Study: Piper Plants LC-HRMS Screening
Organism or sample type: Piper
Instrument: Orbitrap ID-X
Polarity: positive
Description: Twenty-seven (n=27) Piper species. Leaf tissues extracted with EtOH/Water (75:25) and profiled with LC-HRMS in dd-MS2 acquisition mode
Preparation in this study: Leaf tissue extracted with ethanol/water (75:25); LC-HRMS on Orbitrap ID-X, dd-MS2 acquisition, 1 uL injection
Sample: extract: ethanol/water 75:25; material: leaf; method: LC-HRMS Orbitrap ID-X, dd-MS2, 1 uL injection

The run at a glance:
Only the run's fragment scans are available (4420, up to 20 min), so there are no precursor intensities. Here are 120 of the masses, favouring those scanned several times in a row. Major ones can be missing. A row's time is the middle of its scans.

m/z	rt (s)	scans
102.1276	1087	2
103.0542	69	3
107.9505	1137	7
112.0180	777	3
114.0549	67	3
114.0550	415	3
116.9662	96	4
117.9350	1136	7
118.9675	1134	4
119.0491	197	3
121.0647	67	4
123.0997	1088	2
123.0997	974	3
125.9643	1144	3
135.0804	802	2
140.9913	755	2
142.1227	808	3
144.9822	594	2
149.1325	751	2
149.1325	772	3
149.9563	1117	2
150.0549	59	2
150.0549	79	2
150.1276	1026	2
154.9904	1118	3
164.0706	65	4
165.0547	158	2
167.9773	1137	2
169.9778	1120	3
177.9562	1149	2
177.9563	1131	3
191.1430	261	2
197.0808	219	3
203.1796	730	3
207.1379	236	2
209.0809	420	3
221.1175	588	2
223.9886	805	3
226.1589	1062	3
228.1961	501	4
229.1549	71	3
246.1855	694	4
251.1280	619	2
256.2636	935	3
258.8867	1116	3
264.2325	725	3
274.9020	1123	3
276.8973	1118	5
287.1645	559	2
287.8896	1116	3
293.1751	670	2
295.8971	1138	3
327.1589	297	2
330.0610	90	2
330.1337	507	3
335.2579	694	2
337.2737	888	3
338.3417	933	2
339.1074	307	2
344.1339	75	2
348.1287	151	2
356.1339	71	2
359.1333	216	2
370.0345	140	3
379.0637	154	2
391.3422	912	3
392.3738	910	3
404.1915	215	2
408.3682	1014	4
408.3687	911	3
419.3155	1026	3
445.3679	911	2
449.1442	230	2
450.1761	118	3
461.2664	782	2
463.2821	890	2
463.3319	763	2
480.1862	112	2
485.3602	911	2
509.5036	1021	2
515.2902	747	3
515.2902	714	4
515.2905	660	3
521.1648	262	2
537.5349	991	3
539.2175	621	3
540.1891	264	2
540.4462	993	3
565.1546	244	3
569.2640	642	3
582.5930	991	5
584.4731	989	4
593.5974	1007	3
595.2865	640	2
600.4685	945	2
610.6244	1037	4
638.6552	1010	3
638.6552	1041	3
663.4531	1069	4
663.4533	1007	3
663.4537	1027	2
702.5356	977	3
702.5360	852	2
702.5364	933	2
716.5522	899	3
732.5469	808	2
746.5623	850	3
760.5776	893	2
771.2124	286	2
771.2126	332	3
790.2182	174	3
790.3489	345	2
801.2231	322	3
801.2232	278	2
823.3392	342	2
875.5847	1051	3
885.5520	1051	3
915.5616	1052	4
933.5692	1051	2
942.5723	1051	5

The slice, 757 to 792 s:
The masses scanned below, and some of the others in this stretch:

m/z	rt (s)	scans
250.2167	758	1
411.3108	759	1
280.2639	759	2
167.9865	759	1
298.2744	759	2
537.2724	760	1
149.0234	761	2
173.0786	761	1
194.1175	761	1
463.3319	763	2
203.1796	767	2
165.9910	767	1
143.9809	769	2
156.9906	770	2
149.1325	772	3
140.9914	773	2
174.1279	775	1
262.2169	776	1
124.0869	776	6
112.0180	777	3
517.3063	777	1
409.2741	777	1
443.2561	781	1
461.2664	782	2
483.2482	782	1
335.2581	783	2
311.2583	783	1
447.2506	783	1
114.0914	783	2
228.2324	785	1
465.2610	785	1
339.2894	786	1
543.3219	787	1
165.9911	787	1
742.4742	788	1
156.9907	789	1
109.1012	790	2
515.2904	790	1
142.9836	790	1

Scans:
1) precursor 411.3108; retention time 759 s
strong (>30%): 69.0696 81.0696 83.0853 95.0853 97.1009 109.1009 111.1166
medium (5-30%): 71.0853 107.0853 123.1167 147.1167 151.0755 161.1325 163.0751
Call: Assigned ions: 97.1009 C7H13+, 83.0853 C6H11+, 69.0696 C5H9+. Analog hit: Radiclonic acid | CCC(C)CC(C)CC(CO)CC(C)C=C(C)C=C(CC(C)C(=O)O)C(=O)O | [M+H]+ | delta +14.0157 | +CH2. Ion C24H43O5+, neutral C24H42O5. The formula is firmer than the structure.

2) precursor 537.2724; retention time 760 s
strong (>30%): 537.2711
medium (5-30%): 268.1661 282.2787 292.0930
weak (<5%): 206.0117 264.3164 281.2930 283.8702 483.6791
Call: Ranked ion formulas (unconfirmed): C32H38N2NaO4+ 0.68. If right, neutral C32H38N2O4, [M+Na]+. Under C32H38N2NaO4+: fragments: 292.0930 C16H15NNaO3+, 268.1661 C16H23NNaO+.

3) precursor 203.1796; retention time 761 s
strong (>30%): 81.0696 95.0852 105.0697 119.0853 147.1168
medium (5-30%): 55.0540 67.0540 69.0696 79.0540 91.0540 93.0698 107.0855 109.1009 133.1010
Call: Assigned ions: 105.0697 C8H9+, 81.0696 C6H9+. Ion formula C15H23+; adduct and structure open.

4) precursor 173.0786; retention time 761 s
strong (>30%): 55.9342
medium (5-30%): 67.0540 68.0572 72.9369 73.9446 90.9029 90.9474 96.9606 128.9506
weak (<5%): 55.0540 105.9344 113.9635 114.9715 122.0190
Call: Reads as inorganic or metal-containing ion.

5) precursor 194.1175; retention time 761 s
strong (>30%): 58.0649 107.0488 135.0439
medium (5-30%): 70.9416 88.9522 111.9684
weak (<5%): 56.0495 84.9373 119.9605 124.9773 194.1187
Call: Mass differences fit C3H9N to 135.0439. [M]+ of C11H16NO2; a weak lead is (4-carboxyphenyl)methyl-trimethylazanium, C[N+](C)(C)Cc1ccc(C(=O)O)cc1 or something close to it.
Chance of each structure for C11H16NO2 [M]+:
- (4-carboxyphenyl)methyl-trimethylazanium, C[N+](C)(C)Cc1ccc(C(=O)O)cc1: 0.48
- (3-carboxyphenyl)methyl-trimethylazanium, C[N+](C)(C)Cc1cccc(C(=O)O)c1: 0.06
- other: 0.46

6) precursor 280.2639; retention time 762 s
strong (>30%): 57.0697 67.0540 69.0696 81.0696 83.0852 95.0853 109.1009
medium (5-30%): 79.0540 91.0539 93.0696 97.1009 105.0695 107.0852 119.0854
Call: Ion formula C18H34NO+; adduct and structure open. Likely class: Fatty Acyls.

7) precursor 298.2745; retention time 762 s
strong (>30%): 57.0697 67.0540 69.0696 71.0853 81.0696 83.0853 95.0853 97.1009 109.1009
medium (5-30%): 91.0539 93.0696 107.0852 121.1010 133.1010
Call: Assigned product ions: 95.0853 C7H11+, 81.0696 C6H9+. Ion formula C18H36NO2+; adduct and structure open.

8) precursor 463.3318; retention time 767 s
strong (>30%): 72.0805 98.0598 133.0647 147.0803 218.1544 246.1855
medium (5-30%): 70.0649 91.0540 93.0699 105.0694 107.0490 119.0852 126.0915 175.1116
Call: Fragments: 218.1544 C14H20NO+, 98.0598 C5H8NO+. Level 4: C30H43N2O2+.

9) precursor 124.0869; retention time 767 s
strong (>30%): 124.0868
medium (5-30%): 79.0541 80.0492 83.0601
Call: Assigned product ions: 83.0601 C4H7N2+, 80.0492 C5H6N+. Ion formula C6H10N3+; adduct and structure open.

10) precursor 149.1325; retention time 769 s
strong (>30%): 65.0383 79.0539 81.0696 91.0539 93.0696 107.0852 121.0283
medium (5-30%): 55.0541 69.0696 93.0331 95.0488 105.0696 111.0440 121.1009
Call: Assigned product ions: 93.0696 C7H9+, 65.0383 C5H5+. Ion formula C11H17+; adduct and structure open.

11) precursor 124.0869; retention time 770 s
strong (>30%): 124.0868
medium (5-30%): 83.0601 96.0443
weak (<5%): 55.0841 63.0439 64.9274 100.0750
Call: Ion formula C6H10N3+; adduct and structure open.

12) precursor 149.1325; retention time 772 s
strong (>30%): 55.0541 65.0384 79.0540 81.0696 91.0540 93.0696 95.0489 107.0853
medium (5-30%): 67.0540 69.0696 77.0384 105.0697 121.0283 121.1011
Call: Peaks explained: 93.0696 C7H9+, 91.0540 C7H7+, 81.0696 C6H9+, 79.0540 C6H7+. Ion formula C11H17+; adduct and structure open.

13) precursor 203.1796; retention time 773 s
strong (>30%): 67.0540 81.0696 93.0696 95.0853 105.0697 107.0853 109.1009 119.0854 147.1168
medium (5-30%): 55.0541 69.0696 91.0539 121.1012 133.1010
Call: Fragment formulas: 105.0697 C8H9+, 95.0853 C7H11+, 81.0696 C6H9+. Ion formula C15H23+; adduct and structure open.

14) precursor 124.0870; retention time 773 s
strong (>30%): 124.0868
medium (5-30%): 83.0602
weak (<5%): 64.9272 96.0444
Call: Ion formula C6H10N3+; adduct and structure open.

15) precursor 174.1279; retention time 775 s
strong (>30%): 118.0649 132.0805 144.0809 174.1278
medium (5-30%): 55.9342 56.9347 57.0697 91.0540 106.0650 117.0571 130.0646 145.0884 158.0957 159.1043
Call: Mass differences fit C3H6 to 132.0805, C4H8 to 118.0649, C5H8 to 106.0650. Ion C12H16N+, likely [M+H]+ of C12H15N; structure open.
Chance of each structure for C12H15N [M+H]+:
- 2,2,4-Trimethyl-1,2-dihydroquinoline, CC1=CC(C)(C)Nc2ccccc21: 0.44
- 2,2,3-trimethyl-1H-quinoline, CC1=Cc2ccccc2NC1(C)C: 0.06
- other: 0.50

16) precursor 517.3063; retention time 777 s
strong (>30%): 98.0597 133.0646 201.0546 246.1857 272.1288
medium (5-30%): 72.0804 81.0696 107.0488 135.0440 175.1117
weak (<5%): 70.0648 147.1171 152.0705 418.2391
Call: Assigned ions: 246.1857 C16H24NO+, 201.0546 C12H9O3+, 133.0646 C9H9O+, 98.0597 C5H8NO+. Tentative composition C32H41N2O4+.

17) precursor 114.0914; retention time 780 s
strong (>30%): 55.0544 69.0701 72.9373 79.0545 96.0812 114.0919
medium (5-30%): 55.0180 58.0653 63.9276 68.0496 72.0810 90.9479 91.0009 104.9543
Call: Assigned product ions: 96.0812 C6H10N+, 79.0545 C6H7+, 69.0701 C5H9+, 55.0544 C4H7+. Ion formula C6H12NO+; adduct and structure open.

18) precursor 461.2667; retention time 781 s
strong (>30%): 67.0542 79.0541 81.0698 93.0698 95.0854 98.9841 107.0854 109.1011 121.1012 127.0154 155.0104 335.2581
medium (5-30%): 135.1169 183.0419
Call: Ion C23H42O7P+, likely [M+H]+ of C23H41O7P; structure open. Likely class: Glycerophospholipids.
Chance of each structure for C23H41O7P [M+H]+:
- CCC=CCC=CCC=CCCCCCCCC(=O)OCC(O)COP(=O)(O)OCC: 0.43
- CCC=CCC=CCC=CCCCCCCCC(=O)OC(CO)COP(=O)(O)OCC (in silico): 0.04
- other: 0.53

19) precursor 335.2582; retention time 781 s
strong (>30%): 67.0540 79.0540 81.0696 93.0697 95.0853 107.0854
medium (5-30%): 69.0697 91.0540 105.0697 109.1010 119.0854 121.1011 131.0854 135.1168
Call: Peaks explained: 95.0853 C7H11+, 93.0697 C7H9+, 81.0696 C6H9+, 67.0540 C5H7+. Ion formula C21H35O3+; adduct and structure open.

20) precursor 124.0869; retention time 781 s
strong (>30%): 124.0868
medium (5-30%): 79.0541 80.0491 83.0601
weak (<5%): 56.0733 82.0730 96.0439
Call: Ion formula C6H10N3+; adduct and structure open.

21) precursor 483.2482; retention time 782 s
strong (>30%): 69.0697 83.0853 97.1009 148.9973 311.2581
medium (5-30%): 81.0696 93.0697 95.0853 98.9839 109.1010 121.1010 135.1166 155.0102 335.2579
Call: Appears at about the same time as scan 18, and together they fit one molecule, C23H41O7P, as [M+H]+ there and [M+Na]+ here. [M+Na]+ of C23H41O7P; a weak lead is CCC=CCC=CCC=CCCCCCCCC(=O)OCC(O)COP(=O)(O)OCC or something close to it. Another ion of the same compound would help confirm this.

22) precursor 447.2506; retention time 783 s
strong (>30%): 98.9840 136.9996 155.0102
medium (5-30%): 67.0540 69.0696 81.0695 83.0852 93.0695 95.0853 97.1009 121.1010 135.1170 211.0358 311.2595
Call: Tentative composition C22H40O7P+. Another ion of the same compound would help confirm this.

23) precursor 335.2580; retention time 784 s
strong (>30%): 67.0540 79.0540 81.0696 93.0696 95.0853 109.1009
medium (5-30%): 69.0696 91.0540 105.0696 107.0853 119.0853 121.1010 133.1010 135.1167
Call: Fragments: 109.1009 C8H13+, 95.0853 C7H11+, 93.0696 C7H9+, 81.0696 C6H9+, 79.0540 C6H7+, 67.0540 C5H7+. Ion formula C21H35O3+; adduct and structure open.

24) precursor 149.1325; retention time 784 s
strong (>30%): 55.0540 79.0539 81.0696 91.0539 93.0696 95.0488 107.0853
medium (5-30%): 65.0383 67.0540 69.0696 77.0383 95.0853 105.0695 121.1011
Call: Peaks explained: 107.0853 C8H11+, 93.0696 C7H9+, 91.0539 C7H7+, 81.0696 C6H9+, 79.0539 C6H7+, 55.0540 C4H7+. Ion formula C11H17+; adduct and structure open.

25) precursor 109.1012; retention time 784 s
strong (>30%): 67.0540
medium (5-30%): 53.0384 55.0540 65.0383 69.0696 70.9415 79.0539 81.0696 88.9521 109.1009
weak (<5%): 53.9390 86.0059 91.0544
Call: Peaks explained: 81.0696 C6H9+, 79.0539 C6H7+, 69.0696 C5H9+, 67.0540 C5H7+, 65.0383 C5H5+, 55.0540 C4H7+. Ion formula C8H13+; adduct and structure open. May be an in-source fragment.

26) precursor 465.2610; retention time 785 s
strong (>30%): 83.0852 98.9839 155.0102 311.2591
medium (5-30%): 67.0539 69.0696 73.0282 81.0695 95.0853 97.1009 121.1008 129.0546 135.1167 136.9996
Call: Assigned ions: 155.0102 C3H8O5P+, 98.9839 H4O4P+, 83.0852 C6H11+, 69.0696 C5H9+. Tentative composition C22H42O8P+.

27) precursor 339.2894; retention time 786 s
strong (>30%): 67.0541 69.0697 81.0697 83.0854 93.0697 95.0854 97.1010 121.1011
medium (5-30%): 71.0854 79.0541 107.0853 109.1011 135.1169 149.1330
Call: Assigned ions: 81.0697 C6H9+, 69.0697 C5H9+. Ion C21H39O3+, likely [M+H-H2O]+ of C21H40O4; structure open. Likely class: Glycerolipids.

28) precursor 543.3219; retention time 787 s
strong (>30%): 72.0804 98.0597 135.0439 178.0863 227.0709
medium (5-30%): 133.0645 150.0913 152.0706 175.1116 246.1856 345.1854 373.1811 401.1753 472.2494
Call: Fragments with one fitting formula: 152.0706 C8H10NO2+, 150.0913 C9H12NO+, 98.0597 C5H8NO+, 72.0804 C4H10N+.

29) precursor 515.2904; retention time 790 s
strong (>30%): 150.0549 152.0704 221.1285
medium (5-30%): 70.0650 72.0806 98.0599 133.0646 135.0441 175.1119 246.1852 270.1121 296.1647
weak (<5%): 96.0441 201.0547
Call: Fragments with one fitting formula: 152.0704 C8H10NO2+, 98.0599 C5H8NO+, 72.0806 C4H10N+, 70.0650 C4H8N+. Ranked ion formulas (unconfirmed): C32H39N2O4+ 0.53. If right, neutral C32H38N2O4, [M+H]+.

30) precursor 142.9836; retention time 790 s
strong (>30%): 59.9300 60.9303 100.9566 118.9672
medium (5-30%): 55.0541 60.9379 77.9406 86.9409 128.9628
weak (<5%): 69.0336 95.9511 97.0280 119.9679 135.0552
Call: Reads as inorganic or metal-containing ion.

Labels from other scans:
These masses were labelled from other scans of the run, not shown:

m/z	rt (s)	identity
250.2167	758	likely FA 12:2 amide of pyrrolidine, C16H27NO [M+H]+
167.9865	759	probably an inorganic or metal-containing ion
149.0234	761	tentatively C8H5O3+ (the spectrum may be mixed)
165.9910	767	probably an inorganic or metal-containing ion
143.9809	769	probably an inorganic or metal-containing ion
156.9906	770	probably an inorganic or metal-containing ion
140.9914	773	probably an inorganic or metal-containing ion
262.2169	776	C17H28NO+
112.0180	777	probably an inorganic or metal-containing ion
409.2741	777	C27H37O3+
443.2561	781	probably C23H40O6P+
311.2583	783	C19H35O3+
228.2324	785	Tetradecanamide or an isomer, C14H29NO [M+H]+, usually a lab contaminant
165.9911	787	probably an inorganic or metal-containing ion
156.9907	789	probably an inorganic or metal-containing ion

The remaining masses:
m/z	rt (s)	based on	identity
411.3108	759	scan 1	probably C24H42O5 [M+H]+
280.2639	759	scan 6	C18H34NO+
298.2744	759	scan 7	C18H36NO2+
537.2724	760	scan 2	unassigned
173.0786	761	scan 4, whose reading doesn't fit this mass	unassigned
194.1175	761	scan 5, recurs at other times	tentatively (4-carboxyphenyl)methyl-trimethylazanium or an isomer, C11H16NO2 [M]+, usually a lab contaminant (perhaps background, or a peak's tail)
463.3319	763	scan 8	C30H43N2O2+
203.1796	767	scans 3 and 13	C15H23+
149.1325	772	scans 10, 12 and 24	C11H17+
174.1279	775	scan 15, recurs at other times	probably C12H15N [M+H]+ (perhaps background, or a peak's tail)
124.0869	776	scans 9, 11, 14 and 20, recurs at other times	C6H10N3+ (perhaps background, or a peak's tail)
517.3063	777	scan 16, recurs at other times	tentatively C32H41N2O4+ (perhaps background, or a peak's tail)
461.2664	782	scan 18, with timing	probably [M+H]+ of the molecule that gives 483.2482 (tentatively CCC=CCC=CCC=CCCCCCCCC(=O)OCC(O)COP(=O)(O)OCC or an isomer)
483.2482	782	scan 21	tentatively CCC=CCC=CCC=CCCCCCCCC(=O)OCC(O)COP(=O)(O)OCC or an isomer, C23H41O7P [M+Na]+
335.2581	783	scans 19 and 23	C21H35O3+
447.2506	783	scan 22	tentatively C22H40O7P+
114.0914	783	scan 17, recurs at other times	C6H12NO+ (perhaps background, or a peak's tail)
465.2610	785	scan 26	tentatively C22H42O8P+
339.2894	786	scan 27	probably C21H40O4 [M+H-H2O]+
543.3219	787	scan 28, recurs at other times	unassigned (perhaps background, or a peak's tail)
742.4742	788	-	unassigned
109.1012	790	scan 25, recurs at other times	C8H13+ (perhaps background, or a peak's tail)
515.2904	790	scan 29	unassigned
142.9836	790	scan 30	probably an inorganic or metal-containing ion

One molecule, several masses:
- At 782 s, 2 masses probably come from one molecule, tentatively CCC=CCC=CCC=CCCCCCCCC(=O)OCC(O)COP(=O)(O)OCC or an isomer (C23H41O7P): 483.2482 [M+Na]+ and 461.2664 [M+H]+.